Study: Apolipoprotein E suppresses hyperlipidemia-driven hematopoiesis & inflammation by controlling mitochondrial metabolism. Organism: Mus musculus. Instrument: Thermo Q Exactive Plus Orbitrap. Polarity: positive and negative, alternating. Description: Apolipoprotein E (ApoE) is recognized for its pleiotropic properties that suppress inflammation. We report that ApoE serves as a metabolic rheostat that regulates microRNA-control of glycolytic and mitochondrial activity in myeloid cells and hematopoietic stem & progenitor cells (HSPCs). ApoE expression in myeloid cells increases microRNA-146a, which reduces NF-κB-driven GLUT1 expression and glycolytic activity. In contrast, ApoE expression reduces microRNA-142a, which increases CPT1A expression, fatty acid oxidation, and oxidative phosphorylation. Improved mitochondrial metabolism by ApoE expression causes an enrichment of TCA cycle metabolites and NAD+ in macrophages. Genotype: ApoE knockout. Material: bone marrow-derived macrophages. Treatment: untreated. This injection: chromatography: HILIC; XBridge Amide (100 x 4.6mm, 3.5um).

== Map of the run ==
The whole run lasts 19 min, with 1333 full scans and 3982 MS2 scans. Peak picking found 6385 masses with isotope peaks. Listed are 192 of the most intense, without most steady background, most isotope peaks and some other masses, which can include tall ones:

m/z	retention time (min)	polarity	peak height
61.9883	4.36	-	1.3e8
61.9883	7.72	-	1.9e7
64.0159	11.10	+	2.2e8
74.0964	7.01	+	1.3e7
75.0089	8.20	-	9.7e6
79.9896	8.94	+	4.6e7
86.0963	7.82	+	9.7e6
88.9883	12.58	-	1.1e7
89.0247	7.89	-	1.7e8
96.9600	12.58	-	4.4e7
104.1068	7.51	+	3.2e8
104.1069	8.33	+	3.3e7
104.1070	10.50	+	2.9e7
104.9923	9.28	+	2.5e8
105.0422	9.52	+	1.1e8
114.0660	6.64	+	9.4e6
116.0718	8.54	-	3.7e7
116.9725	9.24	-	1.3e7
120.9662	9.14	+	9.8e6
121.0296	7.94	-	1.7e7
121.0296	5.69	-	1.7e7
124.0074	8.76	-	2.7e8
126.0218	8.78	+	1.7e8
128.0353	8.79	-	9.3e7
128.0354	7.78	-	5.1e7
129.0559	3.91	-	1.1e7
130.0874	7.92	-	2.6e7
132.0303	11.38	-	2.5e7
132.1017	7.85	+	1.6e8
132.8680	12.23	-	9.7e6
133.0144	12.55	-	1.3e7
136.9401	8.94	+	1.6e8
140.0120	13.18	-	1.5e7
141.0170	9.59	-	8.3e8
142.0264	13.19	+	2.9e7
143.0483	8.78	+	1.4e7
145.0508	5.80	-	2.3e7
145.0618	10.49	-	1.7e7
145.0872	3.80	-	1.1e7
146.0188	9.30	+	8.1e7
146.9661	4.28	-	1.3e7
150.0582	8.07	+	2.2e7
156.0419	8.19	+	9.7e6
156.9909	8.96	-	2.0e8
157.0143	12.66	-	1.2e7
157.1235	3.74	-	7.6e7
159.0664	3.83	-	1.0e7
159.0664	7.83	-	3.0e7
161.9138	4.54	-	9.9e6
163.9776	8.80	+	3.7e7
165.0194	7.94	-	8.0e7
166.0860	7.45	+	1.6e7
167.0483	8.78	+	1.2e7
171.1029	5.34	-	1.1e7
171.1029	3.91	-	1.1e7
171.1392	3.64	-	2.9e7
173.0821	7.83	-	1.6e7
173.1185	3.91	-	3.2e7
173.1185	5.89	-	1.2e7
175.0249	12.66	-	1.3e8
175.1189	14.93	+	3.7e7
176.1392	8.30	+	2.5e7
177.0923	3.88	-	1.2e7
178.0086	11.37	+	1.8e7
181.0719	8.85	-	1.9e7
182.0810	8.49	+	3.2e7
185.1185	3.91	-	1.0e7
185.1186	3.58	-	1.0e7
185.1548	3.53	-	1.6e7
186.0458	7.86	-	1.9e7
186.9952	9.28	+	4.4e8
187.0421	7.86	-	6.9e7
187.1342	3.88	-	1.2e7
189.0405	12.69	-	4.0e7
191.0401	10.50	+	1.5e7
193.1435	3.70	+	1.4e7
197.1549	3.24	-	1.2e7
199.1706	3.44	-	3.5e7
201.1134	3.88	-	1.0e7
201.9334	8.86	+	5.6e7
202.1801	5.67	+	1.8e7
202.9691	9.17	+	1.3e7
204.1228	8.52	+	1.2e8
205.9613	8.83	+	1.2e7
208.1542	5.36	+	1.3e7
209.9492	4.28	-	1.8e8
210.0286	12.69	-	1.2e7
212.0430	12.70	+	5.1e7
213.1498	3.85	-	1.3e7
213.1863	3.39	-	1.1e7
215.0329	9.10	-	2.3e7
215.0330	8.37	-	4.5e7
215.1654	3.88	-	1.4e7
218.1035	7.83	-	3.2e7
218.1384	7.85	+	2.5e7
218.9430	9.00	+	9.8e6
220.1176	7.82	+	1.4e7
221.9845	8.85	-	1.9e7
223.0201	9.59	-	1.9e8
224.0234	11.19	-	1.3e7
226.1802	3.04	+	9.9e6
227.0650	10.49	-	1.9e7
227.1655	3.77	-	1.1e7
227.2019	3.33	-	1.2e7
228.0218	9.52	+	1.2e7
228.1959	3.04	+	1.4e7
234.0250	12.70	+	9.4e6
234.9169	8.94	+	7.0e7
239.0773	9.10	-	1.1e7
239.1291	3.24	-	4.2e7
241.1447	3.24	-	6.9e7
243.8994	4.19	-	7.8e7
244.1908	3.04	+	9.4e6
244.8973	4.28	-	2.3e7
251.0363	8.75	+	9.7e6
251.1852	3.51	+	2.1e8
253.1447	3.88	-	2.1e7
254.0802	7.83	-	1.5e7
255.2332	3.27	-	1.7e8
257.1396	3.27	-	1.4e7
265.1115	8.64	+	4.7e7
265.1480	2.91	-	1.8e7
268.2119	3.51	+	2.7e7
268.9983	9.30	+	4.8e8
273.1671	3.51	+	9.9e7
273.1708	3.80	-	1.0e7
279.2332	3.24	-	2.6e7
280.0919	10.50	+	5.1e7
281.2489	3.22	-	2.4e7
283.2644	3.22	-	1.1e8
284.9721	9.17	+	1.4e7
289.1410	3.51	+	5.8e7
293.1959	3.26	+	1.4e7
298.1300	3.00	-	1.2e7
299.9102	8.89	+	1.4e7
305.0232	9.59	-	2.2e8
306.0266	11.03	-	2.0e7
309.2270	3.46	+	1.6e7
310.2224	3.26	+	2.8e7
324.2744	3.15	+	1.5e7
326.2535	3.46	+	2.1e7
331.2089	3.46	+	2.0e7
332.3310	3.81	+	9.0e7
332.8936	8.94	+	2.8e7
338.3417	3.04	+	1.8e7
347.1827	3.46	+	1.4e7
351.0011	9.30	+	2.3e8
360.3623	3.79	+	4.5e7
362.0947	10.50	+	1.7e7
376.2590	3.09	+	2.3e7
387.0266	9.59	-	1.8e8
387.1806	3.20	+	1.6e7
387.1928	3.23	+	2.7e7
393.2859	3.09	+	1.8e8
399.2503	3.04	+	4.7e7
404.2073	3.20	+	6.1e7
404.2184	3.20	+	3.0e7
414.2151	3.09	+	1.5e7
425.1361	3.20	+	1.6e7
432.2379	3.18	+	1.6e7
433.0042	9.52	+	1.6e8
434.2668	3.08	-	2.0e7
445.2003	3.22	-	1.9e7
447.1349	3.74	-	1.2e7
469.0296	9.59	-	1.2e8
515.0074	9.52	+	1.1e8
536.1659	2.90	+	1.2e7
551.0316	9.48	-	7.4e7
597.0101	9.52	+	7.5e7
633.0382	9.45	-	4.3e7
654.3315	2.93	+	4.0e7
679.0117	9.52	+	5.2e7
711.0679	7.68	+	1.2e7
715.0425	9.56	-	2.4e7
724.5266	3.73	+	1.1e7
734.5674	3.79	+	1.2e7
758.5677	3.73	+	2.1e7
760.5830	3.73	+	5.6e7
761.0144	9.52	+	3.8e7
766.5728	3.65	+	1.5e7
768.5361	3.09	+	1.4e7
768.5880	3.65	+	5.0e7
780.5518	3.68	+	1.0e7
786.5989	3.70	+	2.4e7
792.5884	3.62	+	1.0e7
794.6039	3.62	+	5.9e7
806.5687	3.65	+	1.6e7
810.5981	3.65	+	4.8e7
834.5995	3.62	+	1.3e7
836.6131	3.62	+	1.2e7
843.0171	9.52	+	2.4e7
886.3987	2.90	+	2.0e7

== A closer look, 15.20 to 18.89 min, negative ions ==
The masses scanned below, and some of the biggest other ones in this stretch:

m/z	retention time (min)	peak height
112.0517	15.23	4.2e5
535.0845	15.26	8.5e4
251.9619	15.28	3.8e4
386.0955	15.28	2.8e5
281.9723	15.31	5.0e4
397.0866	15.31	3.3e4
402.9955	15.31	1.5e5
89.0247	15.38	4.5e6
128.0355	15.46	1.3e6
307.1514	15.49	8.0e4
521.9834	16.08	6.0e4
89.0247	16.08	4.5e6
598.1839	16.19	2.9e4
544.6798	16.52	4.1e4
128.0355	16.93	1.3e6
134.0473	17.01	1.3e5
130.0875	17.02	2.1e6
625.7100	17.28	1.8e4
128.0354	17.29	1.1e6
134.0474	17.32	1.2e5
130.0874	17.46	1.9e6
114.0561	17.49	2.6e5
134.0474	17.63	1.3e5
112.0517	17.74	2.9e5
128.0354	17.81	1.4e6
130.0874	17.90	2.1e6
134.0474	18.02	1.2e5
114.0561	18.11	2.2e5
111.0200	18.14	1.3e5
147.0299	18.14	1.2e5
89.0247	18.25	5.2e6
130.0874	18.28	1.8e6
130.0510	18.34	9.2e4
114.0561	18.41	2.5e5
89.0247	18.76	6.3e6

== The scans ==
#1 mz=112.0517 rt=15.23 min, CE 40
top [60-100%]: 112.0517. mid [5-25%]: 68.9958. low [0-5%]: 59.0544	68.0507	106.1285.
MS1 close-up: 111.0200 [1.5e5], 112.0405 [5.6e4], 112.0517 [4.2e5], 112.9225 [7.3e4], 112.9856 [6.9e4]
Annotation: C4H6N3O-; most likely C4H7N3O as [M-H]-. No structure assigned.

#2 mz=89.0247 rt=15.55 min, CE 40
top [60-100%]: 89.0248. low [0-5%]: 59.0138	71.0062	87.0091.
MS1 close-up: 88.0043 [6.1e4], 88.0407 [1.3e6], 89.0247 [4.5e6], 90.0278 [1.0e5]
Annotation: Best ion formula, uncertain: C3H5O3-.

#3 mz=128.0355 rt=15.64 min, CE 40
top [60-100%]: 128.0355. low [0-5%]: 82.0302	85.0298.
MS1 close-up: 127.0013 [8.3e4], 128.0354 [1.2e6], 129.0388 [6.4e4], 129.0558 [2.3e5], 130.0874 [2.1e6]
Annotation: The ion is C5H6NO3-. This scan alone may not settle the call. (p = 0.98).
Annotated peaks: 82.0302 = C4H4NO- loss of CH2O2; 85.0298 = C4H5O2- loss of HNCO; 128.0355 = precursor

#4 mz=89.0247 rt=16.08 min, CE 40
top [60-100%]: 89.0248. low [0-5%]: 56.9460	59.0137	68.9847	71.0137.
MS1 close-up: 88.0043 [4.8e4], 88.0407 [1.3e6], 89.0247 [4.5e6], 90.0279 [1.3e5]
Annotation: The ion is C3H5O3-. May be an in-source fragment. (p = 0.92).
Annotated peaks: 59.0137 = C2H3O2- loss of CH2O; 71.0137 = C3H3O2- loss of H2O; 89.0248 = precursor

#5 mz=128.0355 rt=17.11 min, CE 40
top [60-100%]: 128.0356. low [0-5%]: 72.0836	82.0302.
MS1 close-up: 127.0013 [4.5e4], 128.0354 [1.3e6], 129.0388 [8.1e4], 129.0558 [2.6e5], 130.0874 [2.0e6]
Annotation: The ion is C5H6NO3-. This scan alone may not settle the call. (p = 0.98).
Annotated peaks: 82.0302 = C4H4NO- loss of CH2O2; 128.0356 = precursor

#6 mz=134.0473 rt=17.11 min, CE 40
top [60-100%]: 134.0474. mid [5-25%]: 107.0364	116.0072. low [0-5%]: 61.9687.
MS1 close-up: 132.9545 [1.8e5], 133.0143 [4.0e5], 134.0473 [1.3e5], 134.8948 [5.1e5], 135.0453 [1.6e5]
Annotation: The ion is C5H4N5-. (p = 1.00).
Annotated peaks: 107.0364 = C4H3N4- loss of HCN; 134.0474 = precursor

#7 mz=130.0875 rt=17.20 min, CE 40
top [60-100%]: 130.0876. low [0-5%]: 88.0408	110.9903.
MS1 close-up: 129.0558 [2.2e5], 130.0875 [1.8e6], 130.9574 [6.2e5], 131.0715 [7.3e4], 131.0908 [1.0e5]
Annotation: The ion is C6H12NO2-. This scan alone may not settle the call. (p = 0.96).
Annotated peaks: 88.0408 = C3H6NO2- loss of C3H6; 130.0876 = precursor

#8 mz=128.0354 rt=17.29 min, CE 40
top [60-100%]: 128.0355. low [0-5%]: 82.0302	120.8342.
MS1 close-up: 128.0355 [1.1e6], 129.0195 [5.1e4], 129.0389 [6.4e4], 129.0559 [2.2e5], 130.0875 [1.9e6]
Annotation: The ion is C5H6NO3-. This scan alone may not settle the call. (p = 0.98).
Annotated peaks: 82.0302 = C4H4NO- loss of CH2O2; 128.0355 = precursor

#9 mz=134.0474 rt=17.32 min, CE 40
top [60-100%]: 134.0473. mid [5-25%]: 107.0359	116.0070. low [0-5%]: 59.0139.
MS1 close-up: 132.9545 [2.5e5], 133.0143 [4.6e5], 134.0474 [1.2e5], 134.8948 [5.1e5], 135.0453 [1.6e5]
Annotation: The ion is C5H4N5-.

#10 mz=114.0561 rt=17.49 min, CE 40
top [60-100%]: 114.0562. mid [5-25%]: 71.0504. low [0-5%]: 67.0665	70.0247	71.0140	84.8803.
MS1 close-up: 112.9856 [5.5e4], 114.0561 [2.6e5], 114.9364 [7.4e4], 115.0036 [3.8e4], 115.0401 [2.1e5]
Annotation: C5H8NO2-; most likely C5H9NO2 as [M-H]-. No structure assigned. (p = 0.74).
Annotated peaks: 71.0140 = C3H3O2- loss of C2H5N; 71.0504 = C4H7O- loss of HNCO; 114.0562 = precursor

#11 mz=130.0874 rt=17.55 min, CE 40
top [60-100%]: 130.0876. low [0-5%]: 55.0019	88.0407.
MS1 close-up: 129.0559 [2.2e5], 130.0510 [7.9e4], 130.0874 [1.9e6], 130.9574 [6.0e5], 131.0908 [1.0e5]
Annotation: The ion is C6H12NO2-. This scan alone may not settle the call. (p = 0.96).
Annotated peaks: 88.0407 = C3H6NO2- loss of C3H6; 130.0876 = precursor

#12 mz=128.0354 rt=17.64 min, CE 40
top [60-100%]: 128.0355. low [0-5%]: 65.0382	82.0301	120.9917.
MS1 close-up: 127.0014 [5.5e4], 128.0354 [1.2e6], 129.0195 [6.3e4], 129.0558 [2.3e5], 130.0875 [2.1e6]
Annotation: The ion is C5H6NO3-.

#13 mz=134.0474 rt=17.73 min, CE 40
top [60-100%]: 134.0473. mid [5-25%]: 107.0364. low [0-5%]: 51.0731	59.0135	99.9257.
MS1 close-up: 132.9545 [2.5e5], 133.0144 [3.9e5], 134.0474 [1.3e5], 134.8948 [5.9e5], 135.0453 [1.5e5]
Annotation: The ion is C5H4N5-. (p = 1.00).
Annotated peaks: 107.0364 = C4H3N4- loss of HCN; 134.0473 = precursor

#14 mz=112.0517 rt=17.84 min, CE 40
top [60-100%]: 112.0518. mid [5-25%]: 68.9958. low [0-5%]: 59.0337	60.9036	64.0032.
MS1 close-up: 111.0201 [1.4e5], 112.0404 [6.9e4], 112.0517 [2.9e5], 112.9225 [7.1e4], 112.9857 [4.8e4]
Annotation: C4H6N3O-; most likely C4H7N3O as [M-H]-. No structure assigned.

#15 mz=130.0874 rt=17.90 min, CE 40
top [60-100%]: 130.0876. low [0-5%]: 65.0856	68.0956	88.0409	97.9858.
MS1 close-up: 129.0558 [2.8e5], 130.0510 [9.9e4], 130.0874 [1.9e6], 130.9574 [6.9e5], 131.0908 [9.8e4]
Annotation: The ion is C6H12NO2-.

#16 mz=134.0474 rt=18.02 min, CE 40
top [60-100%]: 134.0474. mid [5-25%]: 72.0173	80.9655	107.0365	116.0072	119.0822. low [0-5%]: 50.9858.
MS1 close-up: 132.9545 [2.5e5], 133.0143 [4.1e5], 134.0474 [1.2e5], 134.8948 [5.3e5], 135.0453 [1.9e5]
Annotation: The ion is C5H4N5-.

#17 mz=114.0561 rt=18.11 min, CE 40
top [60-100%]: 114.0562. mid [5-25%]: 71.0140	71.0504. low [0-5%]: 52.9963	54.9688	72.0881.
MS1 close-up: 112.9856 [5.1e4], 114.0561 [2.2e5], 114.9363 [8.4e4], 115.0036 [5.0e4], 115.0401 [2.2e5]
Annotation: C5H8NO2-; most likely C5H9NO2 as [M-H]-. No structure assigned. (p = 0.82).
Annotated peaks: 71.0140 = C3H3O2- loss of C2H5N; 71.0504 = C4H7O- loss of HNCO; 114.0562 = precursor

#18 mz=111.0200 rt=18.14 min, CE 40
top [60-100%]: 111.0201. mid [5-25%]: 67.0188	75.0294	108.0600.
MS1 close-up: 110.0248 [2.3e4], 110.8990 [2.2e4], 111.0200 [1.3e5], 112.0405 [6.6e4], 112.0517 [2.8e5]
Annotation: The ion is C4H3N2O2-.

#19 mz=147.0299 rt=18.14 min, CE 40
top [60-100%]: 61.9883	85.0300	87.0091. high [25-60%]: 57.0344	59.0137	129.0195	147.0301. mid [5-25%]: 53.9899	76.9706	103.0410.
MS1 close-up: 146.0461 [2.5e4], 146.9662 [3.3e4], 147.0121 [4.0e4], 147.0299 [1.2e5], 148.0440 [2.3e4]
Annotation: The ion is C5H7O5-. (p = 1.00). Likely class: Fatty Acyls.
Annotated peaks: 57.0344 = C3H5O- loss of C2H2O4; 59.0137 = C2H3O2- loss of C3H4O3; 85.0300 = C4H5O2- loss of CH2O3; 87.0091 = C3H3O3- loss of C2H4O2; 103.0410 = C4H7O3- loss of CO2; 129.0195 = C5H5O4- loss of H2O; 147.0301 = precursor

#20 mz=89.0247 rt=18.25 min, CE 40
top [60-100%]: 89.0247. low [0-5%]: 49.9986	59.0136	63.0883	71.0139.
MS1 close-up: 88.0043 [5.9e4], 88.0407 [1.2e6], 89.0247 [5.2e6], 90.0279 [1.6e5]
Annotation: C3H5O3-; most likely C3H6O3 as [M-H]-. No structure assigned. (p = 0.75).
Annotated peaks: 59.0136 = C2H3O2- loss of CH2O; 71.0139 = C3H3O2- loss of H2O; 89.0247 = precursor
Candidates for C3H6O3 [M-H]-, with the chance of each: 1,1-dihydroxypropan-2-one, CC(=O)C(O)O: 25%; 3-hydroxypropionic acid, O=C(O)CCO: 9%; Dihydroxyacetone, O=C(CO)CO: 9%; something else: 57%

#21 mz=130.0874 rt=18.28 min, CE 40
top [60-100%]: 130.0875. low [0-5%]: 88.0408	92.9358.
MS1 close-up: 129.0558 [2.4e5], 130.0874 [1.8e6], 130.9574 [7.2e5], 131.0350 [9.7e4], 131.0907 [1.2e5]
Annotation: The ion is C6H12NO2-. This scan alone may not settle the call. (p = 0.95).
Annotated peaks: 88.0408 = C3H6NO2- loss of C3H6; 130.0875 = precursor

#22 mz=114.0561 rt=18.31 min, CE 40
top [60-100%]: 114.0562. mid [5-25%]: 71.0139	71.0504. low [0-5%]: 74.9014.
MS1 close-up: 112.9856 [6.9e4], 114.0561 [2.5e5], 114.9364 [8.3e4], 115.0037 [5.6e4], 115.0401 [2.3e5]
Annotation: C5H8NO2-; most likely C5H9NO2 as [M-H]-. No structure assigned. (p = 0.85).
Annotated peaks: 71.0139 = C3H3O2- loss of C2H5N; 71.0504 = C4H7O- loss of HNCO; 114.0562 = precursor

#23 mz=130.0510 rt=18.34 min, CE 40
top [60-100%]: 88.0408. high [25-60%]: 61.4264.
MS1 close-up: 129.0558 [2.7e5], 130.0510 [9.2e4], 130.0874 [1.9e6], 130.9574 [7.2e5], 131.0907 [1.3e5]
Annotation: The ion is C5H8NO3-. This scan alone may not settle the call. (p = 0.98) The spectrum may be mixed.
Annotated peaks: 88.0408 = C3H6NO2- loss of C2H2O

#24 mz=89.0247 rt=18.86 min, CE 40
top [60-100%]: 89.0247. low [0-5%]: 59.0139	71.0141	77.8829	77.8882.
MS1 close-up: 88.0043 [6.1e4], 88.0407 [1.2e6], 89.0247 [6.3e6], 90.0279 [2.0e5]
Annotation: C3H5O3-; most likely C3H6O3 as [M-H]-. No structure assigned. (p = 0.94).
Annotated peaks: 59.0139 = C2H3O2- loss of CH2O; 71.0141 = C3H3O2- loss of H2O; 89.0247 = precursor
Candidates for C3H6O3 [M-H]-, with the chance of each: Glyceraldehyde, O=CC(O)CO: 48%; 2-(hydroxymethyl)oxiran-2-ol, OCC1(O)CO1: 4%; 3-hydroxypropionic acid, O=C(O)CCO: 4%; something else: 44%

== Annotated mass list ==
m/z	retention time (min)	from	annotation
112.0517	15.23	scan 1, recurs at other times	probably C4H7N3O [M-H]- (perhaps background, or a peak's tail)
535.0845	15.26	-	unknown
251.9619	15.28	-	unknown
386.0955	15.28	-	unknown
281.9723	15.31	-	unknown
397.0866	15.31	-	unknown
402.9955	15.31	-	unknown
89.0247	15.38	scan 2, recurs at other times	tentatively C3H5O3- (perhaps background, or a peak's tail)
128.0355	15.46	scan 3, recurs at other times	probably C5H6NO3- (perhaps background, or a peak's tail)
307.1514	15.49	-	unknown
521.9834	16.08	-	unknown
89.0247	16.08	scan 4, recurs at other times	C3H5O3- (perhaps background, or a peak's tail)
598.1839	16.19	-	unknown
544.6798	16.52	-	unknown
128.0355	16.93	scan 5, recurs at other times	probably C5H6NO3- (perhaps background, or a peak's tail)
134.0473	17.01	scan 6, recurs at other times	C5H4N5- (perhaps background, or a peak's tail)
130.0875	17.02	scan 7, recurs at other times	probably C6H12NO2- (perhaps background, or a peak's tail)
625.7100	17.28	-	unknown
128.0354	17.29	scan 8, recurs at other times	probably C5H6NO3- (perhaps background, or a peak's tail)
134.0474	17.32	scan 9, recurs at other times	probably C5H4N5- (perhaps background, or a peak's tail)
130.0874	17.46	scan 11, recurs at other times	probably C6H12NO2- (perhaps background, or a peak's tail)
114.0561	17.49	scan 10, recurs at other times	probably C5H9NO2 [M-H]- (perhaps background, or a peak's tail)
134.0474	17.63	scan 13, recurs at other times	C5H4N5- (perhaps background, or a peak's tail)
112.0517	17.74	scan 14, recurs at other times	probably C4H7N3O [M-H]- (perhaps background, or a peak's tail)
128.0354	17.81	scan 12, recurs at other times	probably C5H6NO3- (perhaps background, or a peak's tail)
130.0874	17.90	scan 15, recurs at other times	probably C6H12NO2- (perhaps background, or a peak's tail)
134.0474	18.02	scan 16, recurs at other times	probably C5H4N5- (perhaps background, or a peak's tail)
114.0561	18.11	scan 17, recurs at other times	probably C5H9NO2 [M-H]- (perhaps background, or a peak's tail)
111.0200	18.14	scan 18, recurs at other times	probably C4H3N2O2- (perhaps background, or a peak's tail)
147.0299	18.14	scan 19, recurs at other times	C5H7O5- (perhaps background, or a peak's tail)
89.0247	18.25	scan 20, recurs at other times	probably C3H6O3 [M-H]- (perhaps background, or a peak's tail)
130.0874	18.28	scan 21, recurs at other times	probably C6H12NO2- (perhaps background, or a peak's tail)
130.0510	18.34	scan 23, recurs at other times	probably C5H8NO3- (the spectrum may be mixed) (perhaps background, or a peak's tail)
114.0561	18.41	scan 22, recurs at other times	probably C5H9NO2 [M-H]- (perhaps background, or a peak's tail)
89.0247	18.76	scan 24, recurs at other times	probably C3H6O3 [M-H]- (perhaps background, or a peak's tail)